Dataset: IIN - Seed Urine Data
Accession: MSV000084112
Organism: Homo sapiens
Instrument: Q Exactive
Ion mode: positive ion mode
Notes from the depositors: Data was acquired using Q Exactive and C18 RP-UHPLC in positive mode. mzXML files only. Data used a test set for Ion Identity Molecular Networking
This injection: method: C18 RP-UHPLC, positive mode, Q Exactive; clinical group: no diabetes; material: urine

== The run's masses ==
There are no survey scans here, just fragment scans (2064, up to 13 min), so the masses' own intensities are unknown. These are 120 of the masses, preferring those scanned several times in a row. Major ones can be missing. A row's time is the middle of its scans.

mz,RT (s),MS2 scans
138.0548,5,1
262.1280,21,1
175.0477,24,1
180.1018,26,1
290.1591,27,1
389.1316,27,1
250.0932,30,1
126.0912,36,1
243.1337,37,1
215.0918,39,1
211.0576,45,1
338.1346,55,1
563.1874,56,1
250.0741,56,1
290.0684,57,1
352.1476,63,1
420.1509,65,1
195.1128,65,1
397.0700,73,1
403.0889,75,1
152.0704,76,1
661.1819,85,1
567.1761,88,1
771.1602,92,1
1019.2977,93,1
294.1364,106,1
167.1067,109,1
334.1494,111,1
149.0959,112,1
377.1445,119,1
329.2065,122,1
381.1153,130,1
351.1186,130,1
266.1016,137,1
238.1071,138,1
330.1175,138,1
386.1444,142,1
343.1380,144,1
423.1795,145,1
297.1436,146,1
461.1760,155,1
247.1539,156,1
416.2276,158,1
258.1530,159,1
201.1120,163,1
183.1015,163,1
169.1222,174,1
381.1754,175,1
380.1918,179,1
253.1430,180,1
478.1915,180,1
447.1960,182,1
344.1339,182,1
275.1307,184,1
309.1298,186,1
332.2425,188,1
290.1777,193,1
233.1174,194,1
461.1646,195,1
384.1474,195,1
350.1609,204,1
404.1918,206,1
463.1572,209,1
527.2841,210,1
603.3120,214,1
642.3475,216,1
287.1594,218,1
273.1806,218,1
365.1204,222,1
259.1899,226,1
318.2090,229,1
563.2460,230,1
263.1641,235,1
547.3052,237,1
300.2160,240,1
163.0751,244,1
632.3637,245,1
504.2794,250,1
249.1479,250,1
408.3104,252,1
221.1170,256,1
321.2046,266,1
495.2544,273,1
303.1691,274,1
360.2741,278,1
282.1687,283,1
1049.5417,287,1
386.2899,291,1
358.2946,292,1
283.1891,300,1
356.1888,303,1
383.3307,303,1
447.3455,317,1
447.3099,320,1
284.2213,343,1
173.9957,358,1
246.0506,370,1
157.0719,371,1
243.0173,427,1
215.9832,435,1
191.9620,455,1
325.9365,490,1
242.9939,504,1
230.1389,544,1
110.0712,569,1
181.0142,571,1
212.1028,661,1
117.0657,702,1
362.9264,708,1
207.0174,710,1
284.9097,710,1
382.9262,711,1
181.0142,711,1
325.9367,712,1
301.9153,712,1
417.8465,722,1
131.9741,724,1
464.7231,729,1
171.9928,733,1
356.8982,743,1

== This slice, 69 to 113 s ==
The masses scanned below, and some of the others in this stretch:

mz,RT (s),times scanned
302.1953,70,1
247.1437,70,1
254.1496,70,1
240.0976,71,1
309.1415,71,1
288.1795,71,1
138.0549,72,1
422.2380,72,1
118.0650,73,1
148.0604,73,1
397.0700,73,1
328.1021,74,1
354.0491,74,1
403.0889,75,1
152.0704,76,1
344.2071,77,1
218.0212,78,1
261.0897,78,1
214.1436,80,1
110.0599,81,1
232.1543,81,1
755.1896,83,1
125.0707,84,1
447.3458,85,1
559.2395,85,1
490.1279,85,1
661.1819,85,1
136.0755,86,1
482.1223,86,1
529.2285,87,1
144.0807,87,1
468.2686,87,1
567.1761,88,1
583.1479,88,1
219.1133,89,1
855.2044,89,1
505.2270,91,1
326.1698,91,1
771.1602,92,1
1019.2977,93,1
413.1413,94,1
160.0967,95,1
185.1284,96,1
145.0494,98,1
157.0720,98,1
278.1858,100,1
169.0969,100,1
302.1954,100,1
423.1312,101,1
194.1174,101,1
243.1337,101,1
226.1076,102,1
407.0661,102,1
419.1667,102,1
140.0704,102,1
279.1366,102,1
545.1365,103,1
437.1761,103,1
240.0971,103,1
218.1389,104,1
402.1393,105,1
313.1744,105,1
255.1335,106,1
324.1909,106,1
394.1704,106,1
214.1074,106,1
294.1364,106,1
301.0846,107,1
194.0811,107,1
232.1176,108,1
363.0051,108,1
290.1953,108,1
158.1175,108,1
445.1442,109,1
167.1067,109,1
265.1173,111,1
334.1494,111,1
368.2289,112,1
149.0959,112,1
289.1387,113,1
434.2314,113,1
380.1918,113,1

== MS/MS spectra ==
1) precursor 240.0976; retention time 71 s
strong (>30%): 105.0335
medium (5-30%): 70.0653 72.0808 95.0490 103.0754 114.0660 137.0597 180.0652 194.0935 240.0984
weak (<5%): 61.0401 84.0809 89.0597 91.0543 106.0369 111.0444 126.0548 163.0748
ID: The ion is C10H14N3O4+. Confidence 0.98.
Peaks:
- 240.0984 C10H14N3O4+ precursor
- 180.0652 C9H10NO3+ (loss of CH4N2O)
- 137.0597 C8H9O2+ (loss of C2H5N3O2)
- 114.0660 C4H8N3O+ (loss of C6H6O3)
- 105.0335 C7H5O+ (loss of C3H9N3O3)
- 103.0754 C5H11O2+ (loss of C5H3N3O2)
- 95.0490 C6H7O+ (loss of C4H7N3O3)
- 91.0543 C7H7+ (loss of C3H7N3O4)
- 89.0597 C4H9O2+ (loss of C6H5N3O2)
- 84.0809 C5H10N+ (loss of C5H4N2O4)
- 72.0808 C4H10N+ (loss of C6H4N2O4)
- 70.0653 C4H8N+ (loss of C6H6N2O4)

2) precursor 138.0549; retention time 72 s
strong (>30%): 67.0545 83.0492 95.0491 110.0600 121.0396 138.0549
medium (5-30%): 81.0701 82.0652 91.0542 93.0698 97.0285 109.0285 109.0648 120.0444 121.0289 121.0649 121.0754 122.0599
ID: The ion is C7H8NO2+. Confidence 0.98.
Peaks:
- 138.0549 C7H8NO2+ precursor
- 121.0289 C7H5O2+ (loss of NH3)
- 120.0444 C7H6NO+ (loss of H2O)
- 110.0600 C6H8NO+ (loss of CO)
- 109.0285 C6H5O2+ (loss of CH3N)
- 97.0285 C5H5O2+ (loss of C2H3N)
- 95.0491 C6H7O+ (loss of HNCO)
- 83.0492 C5H7O+ (loss of C2HNO)
- 82.0652 C5H8N+ (loss of C2O2)
- 67.0545 C5H7+ (loss of C2HNO2)

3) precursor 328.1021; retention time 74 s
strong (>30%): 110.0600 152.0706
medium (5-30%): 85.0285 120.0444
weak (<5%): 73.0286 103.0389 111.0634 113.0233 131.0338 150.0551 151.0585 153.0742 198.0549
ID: [M+H]+ of C14H17NO8; a weak lead is CC(=O)Nc1ccccc1OC1OC(C(=O)O)C(O)C(O)C1O or something close to it. Confidence 0.55. Class: Organooxygen compounds.
Peaks:
- 198.0549 C12H8NO2+
- 152.0706 C8H10NO2+ (loss of C6H8O6)
- 120.0444 C7H6NO+
- 110.0600 C6H8NO+
- 85.0285 C4H5O2+

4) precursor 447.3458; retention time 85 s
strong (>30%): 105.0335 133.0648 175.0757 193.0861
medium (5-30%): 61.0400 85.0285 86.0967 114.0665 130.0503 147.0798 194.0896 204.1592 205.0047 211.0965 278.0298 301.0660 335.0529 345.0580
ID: Ion formula probably C28H47O4+. A better scan would help confirm this. Confidence 0.79.
Peaks:
- 211.0965 C11H15O4+
- 193.0861 C11H13O3+
- 175.0757 C11H11O2+
- 147.0798 C10H11O+
- 133.0648 C9H9O+
- 105.0335 C7H5O+
- 85.0285 C4H5O2+

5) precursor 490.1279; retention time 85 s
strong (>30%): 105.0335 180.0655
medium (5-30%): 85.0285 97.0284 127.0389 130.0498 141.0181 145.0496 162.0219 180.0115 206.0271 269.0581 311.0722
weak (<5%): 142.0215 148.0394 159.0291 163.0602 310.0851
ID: Small ions: 130.0498 C5H8NO3+, 127.0389 C6H7O3+, 97.0284 C5H5O2+, 85.0285 C4H5O2+.

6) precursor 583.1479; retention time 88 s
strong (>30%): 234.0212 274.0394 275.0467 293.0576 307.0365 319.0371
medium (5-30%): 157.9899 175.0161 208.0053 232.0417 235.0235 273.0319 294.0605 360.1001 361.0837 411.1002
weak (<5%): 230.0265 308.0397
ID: Candidate ion formulas, none certain: C26H33O11P2+, score 0.11.

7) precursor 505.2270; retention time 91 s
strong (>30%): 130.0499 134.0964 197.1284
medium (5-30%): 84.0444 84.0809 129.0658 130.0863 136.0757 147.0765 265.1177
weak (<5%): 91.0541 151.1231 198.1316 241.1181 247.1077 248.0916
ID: Small ions: 147.0765 C5H11N2O3+, 136.0757 C8H10NO+, 134.0964 C9H12N+, 130.0863 C6H12NO2+, 130.0499 C5H8NO3+, 129.0658 C5H9N2O2+, 84.0809 C5H10N+, 84.0444 C4H6NO+.

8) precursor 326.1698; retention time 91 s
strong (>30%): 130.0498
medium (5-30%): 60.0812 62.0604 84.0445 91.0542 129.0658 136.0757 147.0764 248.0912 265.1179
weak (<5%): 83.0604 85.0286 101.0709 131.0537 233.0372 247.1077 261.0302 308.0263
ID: Small ions: 147.0764 C5H11N2O3+, 136.0757 C8H10NO+, 130.0498 C5H8NO3+, 129.0658 C5H9N2O2+, 91.0542 C7H7+, 84.0445 C4H6NO+, 62.0604 C2H8NO+, 60.0812 C3H10N+. Candidate ion formulas, none certain: C15H24N3O5+, score 0.19.

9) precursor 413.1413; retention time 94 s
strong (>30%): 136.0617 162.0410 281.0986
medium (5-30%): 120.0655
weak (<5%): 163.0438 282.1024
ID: Neutral formula C15H20N6O8 ([M+H]+); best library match N6-Threonylcarbamoyladenosine, SMILES CC(O)C(NC(=O)Nc1ncnc2c1ncn2C1OC(CO)C(O)C1O)C(=O)O. Compound class: Purine nucleosides.
Peaks:
- 281.0986 C10H13N6O4+ (*n1cnc2c(NC(=O)NC(C(=O)O)C(C)O)ncnc21)
- 162.0410 C6H4N5O+
- 136.0617 C5H6N5+ protonated adenine
- 120.0655 C4H10NO3+ (*NC(C(=O)O)C(C)O)

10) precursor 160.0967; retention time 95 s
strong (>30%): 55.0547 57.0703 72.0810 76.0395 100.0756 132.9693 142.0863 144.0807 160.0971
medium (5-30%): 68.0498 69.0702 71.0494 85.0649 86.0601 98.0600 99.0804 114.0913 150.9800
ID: Likely formula C7H13NO3 ([M+H]+, ion C7H14NO3+). Confidence 0.95.
Structure candidates for C7H13NO3 [M+H]+, most likely first:
- Gly-C5:0, CCCCC(=O)NCC(=O)O 16%
- 2-methylbutyrylglycine, CCC(C)C(=O)NCC(=O)O 4%
- none of these 80%
Peaks:
- 160.0971 C7H14NO3+ precursor
- 142.0863 C7H12NO2+ (loss of H2O)
- 114.0913 C6H12NO+ (loss of CH2O2)
- 100.0756 C5H10NO+ (loss of C2H4O2)
- 99.0804 C6H11O+ (loss of CH3NO2)
- 98.0600 C5H8NO+ (loss of C2H6O2)
- 86.0601 C4H8NO+ (loss of C3H6O2)
- 85.0649 C5H9O+ (loss of C2H5NO2)
- 76.0395 C2H6NO2+ (loss of C5H8O)
- 72.0810 C4H10N+ (loss of C3H4O3)
- 71.0494 C4H7O+ (loss of C3H7NO2)
- 69.0702 C5H9+ (loss of C2H5NO3)
- 68.0498 C4H6N+ (loss of C3H8O3)
- 57.0703 C4H9+ (loss of C3H5NO3)
- 55.0547 C4H7+ (loss of C3H7NO3)

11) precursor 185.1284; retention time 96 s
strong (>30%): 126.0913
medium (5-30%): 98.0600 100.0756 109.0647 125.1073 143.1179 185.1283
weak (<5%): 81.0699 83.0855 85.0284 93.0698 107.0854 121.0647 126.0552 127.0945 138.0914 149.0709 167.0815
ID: The ion is C9H17N2O2+. Confidence 1.00.
Peaks:
- 185.1283 C9H17N2O2+ precursor
- 143.1179 C7H15N2O+ (loss of C2H2O)
- 126.0913 C7H12NO+ (loss of C2H5NO)
- 125.1073 C7H13N2+ (loss of C2H4O2)
- 121.0647 C8H9O+
- 109.0647 C7H9O+ (loss of C2H8N2O)
- 100.0756 C5H10NO+ (loss of C4H7NO)
- 98.0600 C5H8NO+ (loss of C4H9NO)

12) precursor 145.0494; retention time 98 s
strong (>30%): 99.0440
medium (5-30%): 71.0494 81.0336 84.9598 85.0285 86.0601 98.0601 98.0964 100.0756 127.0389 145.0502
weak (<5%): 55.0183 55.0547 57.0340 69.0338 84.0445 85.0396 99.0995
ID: The ion is C6H9O4+. Confidence 1.00.
Peaks:
- 145.0502 C6H9O4+ precursor
- 127.0389 C6H7O3+ (loss of H2O)
- 99.0440 C5H7O2+ (loss of CH2O2)
- 85.0285 C4H5O2+ (loss of C2H4O2)
- 81.0336 C5H5O+ (loss of CH2O2 + H2O)
- 71.0494 C4H7O+ (loss of C2H2O3)
- 57.0340 C3H5O+ (loss of C3H4O3)
- 55.0547 C4H7+ (loss of C2H2O4)

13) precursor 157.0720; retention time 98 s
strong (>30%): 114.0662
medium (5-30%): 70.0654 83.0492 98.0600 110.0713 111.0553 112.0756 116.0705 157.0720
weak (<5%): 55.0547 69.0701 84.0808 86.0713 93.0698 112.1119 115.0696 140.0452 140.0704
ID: The ion is C5H9N4O2+. Confidence 1.00.
Peaks:
- 157.0720 C5H9N4O2+ precursor
- 140.0452 C5H6N3O2+ (loss of NH3)
- 114.0662 C4H8N3O+ (loss of HNCO)
- 86.0713 C3H8N3+ (loss of C2HNO2)
- 70.0654 C4H8N+ (loss of CHN3O2)

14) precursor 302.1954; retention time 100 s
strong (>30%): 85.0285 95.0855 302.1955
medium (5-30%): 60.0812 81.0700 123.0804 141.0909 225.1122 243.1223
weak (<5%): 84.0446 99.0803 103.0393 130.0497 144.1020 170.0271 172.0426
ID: Fragments are those of a acylcarnitine. Mass fits CAR 8:1;O, C15H27NO5, as [M+H]+.
Peaks:
- 302.1955 C15H28NO5+ precursor
- 243.1223 C12H19O5+ (loss of C3H9N)
- 225.1122 C12H17O4+
- 144.1020 C7H14NO2+ (loss of C8H14O3)
- 141.0909 C8H13O2+ (loss of C7H15NO3)
- 123.0804 C8H11O+ (loss of C7H17NO4)
- 95.0855 C7H11+
- 85.0285 C4H5O2+
- 81.0700 C6H9+
- 60.0812 C3H10N+

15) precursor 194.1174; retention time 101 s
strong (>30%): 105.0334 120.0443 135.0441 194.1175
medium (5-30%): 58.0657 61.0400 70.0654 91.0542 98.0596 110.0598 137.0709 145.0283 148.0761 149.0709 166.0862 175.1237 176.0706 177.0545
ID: Likely formula C11H15NO2 ([M+H]+, ion C11H16NO2+). Confidence 0.95.
Peaks:
- 194.1175 C11H16NO2+ precursor
- 166.0862 C9H12NO2+ (loss of C2H4)
- 148.0761 C9H10NO+ (loss of C2H6O)
- 135.0441 C8H7O2+ (loss of C3H9N)
- 120.0443 C7H6NO+ (loss of C4H10O)
- 110.0598 C6H8NO+ (loss of C5H8O)
- 105.0334 C7H5O+ (loss of C4H11NO)
- 98.0596 C5H8NO+ (loss of C6H8O)
- 91.0542 C7H7+ (loss of C4H9NO2)
- 70.0654 C4H8N+ (loss of C7H8O2)
- 58.0657 C3H8N+ (loss of C8H8O2)

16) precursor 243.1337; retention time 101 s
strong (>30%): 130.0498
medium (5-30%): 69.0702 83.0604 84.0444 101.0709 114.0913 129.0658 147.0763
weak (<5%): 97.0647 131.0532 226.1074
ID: Likely formula C11H18N2O4 ([M+H]+, ion C11H19N2O4+). Confidence 0.74. Class: Carboxylic acids and derivatives.
Peaks:
- 147.0763 C5H11N2O3+ (loss of C6H8O)
- 130.0498 C5H8NO3+ (loss of C6H11NO)
- 129.0658 C5H9N2O2+ (loss of C6H10O2)
- 114.0913 C6H12NO+ (loss of C5H7NO3)
- 101.0709 C4H9N2O+ (loss of C7H10O3)
- 97.0647 C6H9O+ (loss of C5H10N2O3)
- 84.0444 C4H6NO+ (loss of C7H13NO3)
- 83.0604 C4H7N2+ (loss of C7H12O4)
- 69.0702 C5H9+ (loss of C6H10N2O4)

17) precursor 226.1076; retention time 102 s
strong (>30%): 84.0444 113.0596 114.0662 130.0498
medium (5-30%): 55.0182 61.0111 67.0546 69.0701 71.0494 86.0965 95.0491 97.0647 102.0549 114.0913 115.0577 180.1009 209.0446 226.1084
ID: Appears at about the same time as scan 16, and together they fit one molecule, C11H18N2O4, as [M+H]+ there and [M+H-NH3]+ here. So this ion is probably C11H16NO4+.
Peaks:
- 226.1084 C11H16NO4+ precursor
- 180.1009 C10H14NO2+ (loss of CH2O2)
- 130.0498 C5H8NO3+ (loss of C6H8O)
- 114.0913 C6H12NO+ (loss of C5H4O3)
- 113.0596 C6H9O2+ (loss of C5H7NO2)
- 102.0549 C4H8NO2+ (loss of C7H8O2)
- 97.0647 C6H9O+ (loss of C5H7NO3)
- 95.0491 C6H7O+ (loss of C5H9NO3)
- 86.0965 C5H12N+ (loss of C6H4O4)
- 84.0444 C4H6NO+ (loss of C7H10O3)
- 71.0494 C4H7O+ (loss of C7H9NO3)
- 69.0701 C5H9+ (loss of C6H7NO4)
- 67.0546 C5H7+ (loss of C6H9NO4)
- 55.0182 C3H3O+ (loss of C8H13NO3)

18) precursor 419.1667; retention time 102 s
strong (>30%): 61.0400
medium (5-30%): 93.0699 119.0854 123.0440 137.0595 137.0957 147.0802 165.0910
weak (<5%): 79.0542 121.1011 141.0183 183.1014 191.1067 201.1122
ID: Small ions: 123.0440 C7H7O2+, 119.0854 C9H11+, 93.0699 C7H9+. Candidate ion formulas, none certain: C17H27N2O10+, score 0.31.

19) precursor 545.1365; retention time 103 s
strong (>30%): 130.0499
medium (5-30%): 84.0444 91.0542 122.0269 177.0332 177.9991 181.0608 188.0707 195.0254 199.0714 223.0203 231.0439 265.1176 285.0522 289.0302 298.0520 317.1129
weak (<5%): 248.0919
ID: Likely formula C21H28N4O9S2 ([M+H]+, ion C21H29N4O9S2+). Confidence 0.99.
Structure candidates for C21H28N4O9S2 [M+H]+, most likely first:
- NC(CSSCC(NC(=O)CCC(NC(=O)Cc1ccccc1)C(=O)O)C(=O)NCC(=O)O)C(=O)O (in silico) 20%
- none of these 80%
Peaks:
- 285.0522 C15H13N2S2+
- 265.1176 C13H17N2O4+
- 248.0919 C13H14NO4+
- 199.0714 C8H11N2O4+
- 188.0707 C11H10NO2+
- 181.0608 C8H9N2O3+
- 130.0499 C5H8NO3+
- 122.0269 C3H8NO2S+
- 91.0542 C7H7+
- 84.0444 C4H6NO+

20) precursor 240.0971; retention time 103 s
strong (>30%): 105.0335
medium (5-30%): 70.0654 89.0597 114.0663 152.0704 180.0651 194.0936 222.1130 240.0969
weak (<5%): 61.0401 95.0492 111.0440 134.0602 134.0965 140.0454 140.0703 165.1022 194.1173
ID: The ion is C10H14N3O4+. Confidence 0.99.
Peaks:
- 240.0969 C10H14N3O4+ precursor
- 180.0651 C9H10NO3+ (loss of CH4N2O)
- 165.1022 C9H13N2O+ (loss of CHNO3)
- 152.0704 C8H10NO2+ (loss of C2H4N2O2)
- 134.0602 C8H8NO+ (loss of C2H6N2O3)
- 114.0663 C4H8N3O+ (loss of C6H6O3)
- 105.0335 C7H5O+ (loss of C3H9N3O3)
- 89.0597 C4H9O2+ (loss of C6H5N3O2)
- 70.0654 C4H8N+ (loss of C6H6N2O4)

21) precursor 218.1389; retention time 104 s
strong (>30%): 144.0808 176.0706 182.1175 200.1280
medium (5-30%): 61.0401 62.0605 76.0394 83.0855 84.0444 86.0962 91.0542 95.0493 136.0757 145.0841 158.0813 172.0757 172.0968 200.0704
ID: Ion formula probably C10H20NO4+. Confidence 0.81.
Peaks:
- 200.1280 C10H18NO3+ (loss of H2O)
- 182.1175 C10H16NO2+ (loss of 2 H2O)
- 172.0968 C8H14NO3+ (loss of C2H6O)
- 158.0813 C7H12NO3+ (loss of C3H8O)
- 136.0757 C8H10NO+
- 95.0493 C6H7O+
- 91.0542 C7H7+
- 86.0962 C5H12N+ (loss of C5H8O4)
- 84.0444 C4H6NO+ (loss of C6H14O3)
- 83.0855 C6H11+ (loss of C4H9NO4)
- 76.0394 C2H6NO2+ (loss of C8H14O2)
- 62.0605 C2H8NO+ (loss of C8H12O3)

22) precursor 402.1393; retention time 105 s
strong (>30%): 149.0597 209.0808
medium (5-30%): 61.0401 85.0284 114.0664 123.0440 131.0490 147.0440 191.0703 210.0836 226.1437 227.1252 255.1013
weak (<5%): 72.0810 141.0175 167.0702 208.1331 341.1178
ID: Likely formula C17H20O10 ([M+NH4]+, ion C17H24NO10+). Confidence 0.97.
Structure candidates for C17H20O10 [M+NH4]+, most likely first:
- O=C1CCC(Cc2ccc(O)c(OC3OC(C(=O)O)C(O)C(O)C3O)c2)O1 18%
- O=C1CCC(Cc2ccc(OC3OC(C(=O)O)C(O)C(O)C3O)c(O)c2)O1 10%
- none of these 72%
Peaks:
- 255.1013 C16H15O3+
- 226.1437 C12H20NO3+ (loss of C5H4O7)
- 209.0808 C11H13O4+ (loss of C6H11NO6)
- 191.0703 C11H11O3+
- 149.0597 C9H9O2+
- 147.0440 C9H7O2+
- 131.0490 C9H7O+
- 123.0440 C7H7O2+
- 85.0284 C4H5O2+

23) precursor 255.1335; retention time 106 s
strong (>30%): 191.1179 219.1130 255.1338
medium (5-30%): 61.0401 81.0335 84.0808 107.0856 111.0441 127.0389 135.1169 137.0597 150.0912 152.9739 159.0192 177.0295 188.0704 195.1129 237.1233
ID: Likely formula C12H18N2O4 ([M+H]+, ion C12H19N2O4+). Confidence 0.74.
Structure candidates for C12H18N2O4 [M+H]+, most likely first:
- pyrraline, NC(CCCCn1c(C=O)ccc1CO)C(=O)O 7%
- CC(C)Cc1ncc(CC(C)C(=O)O)n(O)c1=O (in silico) 4%
- none of these 89%
Peaks:
- 255.1338 C12H19N2O4+ precursor
- 237.1233 C12H17N2O3+ (loss of H2O)
- 219.1130 C12H15N2O2+ (loss of 2 H2O)
- 195.1129 C10H15N2O2+ (loss of C2H4O2)
- 191.1179 C11H15N2O+ (loss of CH2O2 + H2O)
- 188.0704 C11H10NO2+
- 150.0912 C9H12NO+ (loss of C3H7NO3)
- 137.0597 C8H9O2+ (loss of C4H10N2O2)
- 135.1169 C10H15+ (loss of C2H4N2O4)
- 127.0389 C6H7O3+ (loss of C6H12N2O)
- 111.0441 C6H7O2+ (loss of C6H12N2O2)
- 107.0856 C8H11+ (loss of C4H8N2O4)
- 84.0808 C5H10N+ (loss of C7H9NO4)
- 81.0335 C5H5O+ (loss of C7H14N2O3)

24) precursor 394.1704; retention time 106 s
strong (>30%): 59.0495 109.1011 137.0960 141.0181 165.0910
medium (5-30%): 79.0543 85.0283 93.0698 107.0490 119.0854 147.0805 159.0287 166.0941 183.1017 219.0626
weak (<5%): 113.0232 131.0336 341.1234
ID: Likely formula C16H24O10 ([M+NH4]+, ion C16H28NO10+). Confidence 0.99.
Peaks:
- 341.1234 C16H21O8+ (loss of 2 H2O + NH3)
- 183.1017 C10H15O3+
- 165.0910 C10H13O2+
- 159.0287 C6H7O5+
- 147.0805 C10H11O+
- 141.0181 C6H5O4+
- 137.0960 C9H13O+
- 131.0336 C5H7O4+
- 119.0854 C9H11+
- 113.0232 C5H5O3+
- 109.1011 C8H13+
- 107.0490 C7H7O+
- 93.0698 C7H9+
- 85.0283 C4H5O2+
- 79.0543 C6H7+
- 59.0495 C3H7O+

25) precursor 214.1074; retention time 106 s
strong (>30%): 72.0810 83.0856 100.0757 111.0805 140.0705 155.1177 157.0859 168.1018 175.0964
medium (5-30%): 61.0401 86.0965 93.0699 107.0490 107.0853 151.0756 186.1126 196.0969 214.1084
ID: The ion is C10H16NO4+. Confidence 1.00.
Peaks:
- 214.1084 C10H16NO4+ precursor
- 196.0969 C10H14NO3+ (loss of H2O)
- 186.1126 C9H16NO3+ (loss of CO)
- 175.0964 C8H15O4+ (loss of C2HN)
- 168.1018 C9H14NO2+ (loss of CH2O2)
- 157.0859 C8H13O3+ (loss of C2H3NO)
- 151.0756 C9H11O2+ (loss of CH5NO2)
- 140.0705 C7H10NO2+ (loss of C3H6O2)
- 111.0805 C7H11O+ (loss of C3H5NO3)
- 107.0853 C8H11+ (loss of C2H5NO4)
- 107.0490 C7H7O+ (loss of C3H9NO3)
- 100.0757 C5H10NO+ (loss of C5H6O3)
- 93.0699 C7H9+ (loss of C3H7NO4)
- 86.0965 C5H12N+ (loss of C5H4O4)
- 83.0856 C6H11+ (loss of C4H5NO4)
- 72.0810 C4H10N+ (loss of C6H6O4)

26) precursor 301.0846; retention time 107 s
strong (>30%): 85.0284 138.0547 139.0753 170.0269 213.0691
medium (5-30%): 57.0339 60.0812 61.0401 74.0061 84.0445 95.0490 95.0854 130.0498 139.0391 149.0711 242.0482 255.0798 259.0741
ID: Neutral losses: C2H2O to 259.0741, CH2O2 to 255.0798. Candidate ion formulas, none certain: C12H17N2O5S+, score 0.89. If right, neutral C12H16N2O5S, [M+H]+. If C12H17N2O5S+: fragment formulas: 259.0741 C10H15N2O4S+, 255.0798 C11H15N2O3S+, 242.0482 C10H12NO4S+, 213.0691 C9H13N2O2S+, 170.0269 C7H8NO2S+, 149.0711 C8H9N2O+, 139.0753 C8H11O2+, 139.0391 C7H7O3+, 138.0547 C7H8NO2+, 130.0498 C5H8NO3+, 95.0854 C7H11+, 95.0490 C6H7O+, 85.0284 C4H5O2+, 84.0445 C4H6NO+, 74.0061 C2H4NS+, 60.0812 C3H10N+, 57.0339 C3H5O+.

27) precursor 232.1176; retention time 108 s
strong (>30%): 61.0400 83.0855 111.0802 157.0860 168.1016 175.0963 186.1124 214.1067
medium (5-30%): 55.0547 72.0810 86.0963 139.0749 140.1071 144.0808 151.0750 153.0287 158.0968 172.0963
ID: Tentative: Suberyl glycine (C10H17NO5, [M+H]+), C(=O)(O)CN=C(O)CCCCCCC(=O)O, or a close isomer. (Organic acids and derivatives / Carboxylic acids and derivatives).
Peaks:
- 214.1067 C10H16NO4+ (loss of H2O)
- 186.1124 C9H16NO3+ (loss of CH2O2)
- 175.0963 C8H15O4+ (loss of C2H3NO)
- 168.1016 C9H14NO2+ (loss of CH2O2 + H2O)
- 157.0860 C8H13O3+ (loss of C2H5NO2)
- 151.0750 C9H11O2+
- 140.1071 C8H14NO+ (loss of C2H4O4)
- 139.0749 C8H11O2+ (loss of C2H7NO3)
- 111.0802 C7H11O+ (loss of C3H7NO4)
- 83.0855 C6H11+ (loss of C4H7NO5)
- 55.0547 C4H7+ (loss of C6H11NO5)

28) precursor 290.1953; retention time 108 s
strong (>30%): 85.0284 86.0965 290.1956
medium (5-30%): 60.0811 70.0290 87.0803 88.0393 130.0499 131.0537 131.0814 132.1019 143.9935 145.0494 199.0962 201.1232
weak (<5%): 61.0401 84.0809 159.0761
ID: acylcarnitine; CAR 7:0;O; C14H27NO5; [M+H]+.
Peaks:
- 290.1956 C14H28NO5+ precursor
- 145.0494 C6H9O4+ (loss of C8H19NO)
- 132.1019 C6H14NO2+ (loss of C8H14O3)
- 130.0499 C5H8NO3+ (loss of C9H20O2)
- 88.0393 C3H6NO2+
- 87.0803 C5H11O+
- 86.0965 C5H12N+
- 85.0284 C4H5O2+
- 84.0809 C5H10N+
- 70.0290 C3H4NO+
- 60.0811 C3H10N+

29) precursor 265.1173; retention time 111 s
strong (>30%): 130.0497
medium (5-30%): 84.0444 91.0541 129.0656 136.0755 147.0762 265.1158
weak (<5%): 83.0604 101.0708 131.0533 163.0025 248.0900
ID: Phenylacetylglutamine, C13H16N2O4, [M+H]+, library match (level 2). SMILES C(CC(NC(=O)Cc1ccccc1)C(=O)O)C(N)=O. (Organic acids and derivatives / Carboxylic acids and derivatives).
Peaks:
- 265.1158 C13H17N2O4+ precursor
- 147.0762 C5H11N2O3+ (*NC(CCC(N)=O)C(=O)O)
- 136.0755 C8H10NO+ (*NC(=O)Cc1ccccc1)
- 130.0497 C5H8NO3+ (*C(CCC(N)=O)C(=O)O)
- 129.0656 C5H9N2O2+ (loss of C8H8O2)
- 101.0708 C4H9N2O+ (loss of C9H8O3)
- 91.0541 C7H7+ benzyl/tropylium
- 84.0444 C4H6NO+ (loss of C9H11NO3)
- 83.0604 C4H7N2+ (loss of C9H10O4)

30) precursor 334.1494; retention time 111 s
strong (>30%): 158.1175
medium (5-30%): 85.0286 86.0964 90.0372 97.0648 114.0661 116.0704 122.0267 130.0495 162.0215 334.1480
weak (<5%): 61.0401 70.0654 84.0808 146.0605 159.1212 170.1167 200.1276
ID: Likely formula C14H23NO8 ([M+H]+, ion C14H24NO8+). Confidence 0.82.
Peaks:
- 334.1480 C14H24NO8+ precursor
- 200.1276 C10H18NO3+ (loss of C4H6O5)
- 158.1175 C8H16NO2+ (loss of C6H8O6)
- 130.0495 C5H8NO3+
- 116.0704 C5H10NO2+
- 97.0648 C6H9O+
- 86.0964 C5H12N+
- 85.0286 C4H5O2+
- 70.0654 C4H8N+

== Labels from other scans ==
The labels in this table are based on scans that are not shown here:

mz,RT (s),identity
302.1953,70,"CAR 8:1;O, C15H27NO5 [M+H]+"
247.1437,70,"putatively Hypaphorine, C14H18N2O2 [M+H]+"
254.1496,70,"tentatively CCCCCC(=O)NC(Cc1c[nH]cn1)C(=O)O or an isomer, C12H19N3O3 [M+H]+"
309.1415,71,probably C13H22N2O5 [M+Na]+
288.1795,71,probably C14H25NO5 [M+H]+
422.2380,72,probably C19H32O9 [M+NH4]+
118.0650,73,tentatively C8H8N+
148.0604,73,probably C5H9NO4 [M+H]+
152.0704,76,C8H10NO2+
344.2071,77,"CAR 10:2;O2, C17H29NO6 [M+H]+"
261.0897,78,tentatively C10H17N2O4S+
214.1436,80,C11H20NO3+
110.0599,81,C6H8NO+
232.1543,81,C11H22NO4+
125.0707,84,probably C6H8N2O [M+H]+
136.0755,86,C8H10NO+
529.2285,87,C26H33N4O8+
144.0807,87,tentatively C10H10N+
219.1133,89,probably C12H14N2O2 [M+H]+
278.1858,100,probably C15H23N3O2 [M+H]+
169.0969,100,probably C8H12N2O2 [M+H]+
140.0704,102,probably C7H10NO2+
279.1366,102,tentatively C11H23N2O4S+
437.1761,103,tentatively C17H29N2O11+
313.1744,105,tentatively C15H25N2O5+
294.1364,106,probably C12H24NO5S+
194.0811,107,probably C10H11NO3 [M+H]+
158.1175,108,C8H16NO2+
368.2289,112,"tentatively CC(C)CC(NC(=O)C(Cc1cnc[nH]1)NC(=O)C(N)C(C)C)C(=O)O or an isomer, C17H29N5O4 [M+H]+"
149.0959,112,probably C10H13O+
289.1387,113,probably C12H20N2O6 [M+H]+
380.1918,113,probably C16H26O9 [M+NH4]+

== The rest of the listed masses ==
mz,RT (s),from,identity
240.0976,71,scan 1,C10H14N3O4+
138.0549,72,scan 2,C7H8NO2+
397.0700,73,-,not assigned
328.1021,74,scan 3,"tentatively CC(=O)Nc1ccccc1OC1OC(C(=O)O)C(O)C(O)C1O or an isomer, C14H17NO8 [M+H]+"
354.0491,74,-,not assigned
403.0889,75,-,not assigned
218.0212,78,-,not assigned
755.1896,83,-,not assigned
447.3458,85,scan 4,tentatively C28H47O4+
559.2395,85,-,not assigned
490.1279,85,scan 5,not assigned
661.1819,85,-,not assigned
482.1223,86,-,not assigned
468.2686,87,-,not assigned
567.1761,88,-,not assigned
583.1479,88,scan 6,not assigned
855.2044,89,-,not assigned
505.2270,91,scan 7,not assigned
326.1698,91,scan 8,not assigned
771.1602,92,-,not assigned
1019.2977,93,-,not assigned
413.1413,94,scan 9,"putatively N6-Threonylcarbamoyladenosine, C15H20N6O8 [M+H]+"
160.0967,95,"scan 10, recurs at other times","probably C7H13NO3 [M+H]+ (perhaps background, or a peak's tail)"
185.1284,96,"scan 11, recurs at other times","C9H17N2O2+ (perhaps background, or a peak's tail)"
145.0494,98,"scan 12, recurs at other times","C6H9O4+ (perhaps background, or a peak's tail)"
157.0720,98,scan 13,C5H9N4O2+
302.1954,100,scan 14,"CAR 8:1;O, C15H27NO5 [M+H]+"
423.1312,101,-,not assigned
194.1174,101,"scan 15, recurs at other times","probably C11H15NO2 [M+H]+ (perhaps background, or a peak's tail)"
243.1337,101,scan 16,probably C11H18N2O4 [M+H]+
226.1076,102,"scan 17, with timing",probably [M+H-NH3]+ of the molecule that gives 243.1337 (C11H18N2O4)
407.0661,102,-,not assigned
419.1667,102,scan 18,not assigned
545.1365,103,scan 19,probably C21H28N4O9S2 [M+H]+
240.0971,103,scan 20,C10H14N3O4+
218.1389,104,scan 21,tentatively C10H20NO4+
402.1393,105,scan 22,probably C17H20O10 [M+NH4]+
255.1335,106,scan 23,probably C12H18N2O4 [M+H]+
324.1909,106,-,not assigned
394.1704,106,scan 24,probably C16H24O10 [M+NH4]+
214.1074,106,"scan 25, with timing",probably [M+H-H2O]+ of the molecule that gives 232.1176 (tentatively Suberyl glycine or an isomer)
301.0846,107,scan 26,not assigned
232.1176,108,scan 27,"tentatively Suberyl glycine or an isomer, C10H17NO5 [M+H]+"
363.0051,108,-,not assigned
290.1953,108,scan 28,"CAR 7:0;O, C14H27NO5 [M+H]+"
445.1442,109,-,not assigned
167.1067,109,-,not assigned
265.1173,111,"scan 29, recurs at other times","putatively Phenylacetylglutamine, C13H16N2O4 [M+H]+ (perhaps background, or a peak's tail)"
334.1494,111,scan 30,probably C14H23NO8 [M+H]+
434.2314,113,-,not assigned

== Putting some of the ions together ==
- At 101 s, 2 masses probably come from one molecule, C11H18N2O4: 243.1337 [M+H]+ and 226.1076 [M+H-NH3]+.
- At 108 s, 2 masses probably come from one molecule, tentatively Suberyl glycine or an isomer (C10H17NO5): 232.1176 [M+H]+ and 214.1074 [M+H-H2O]+.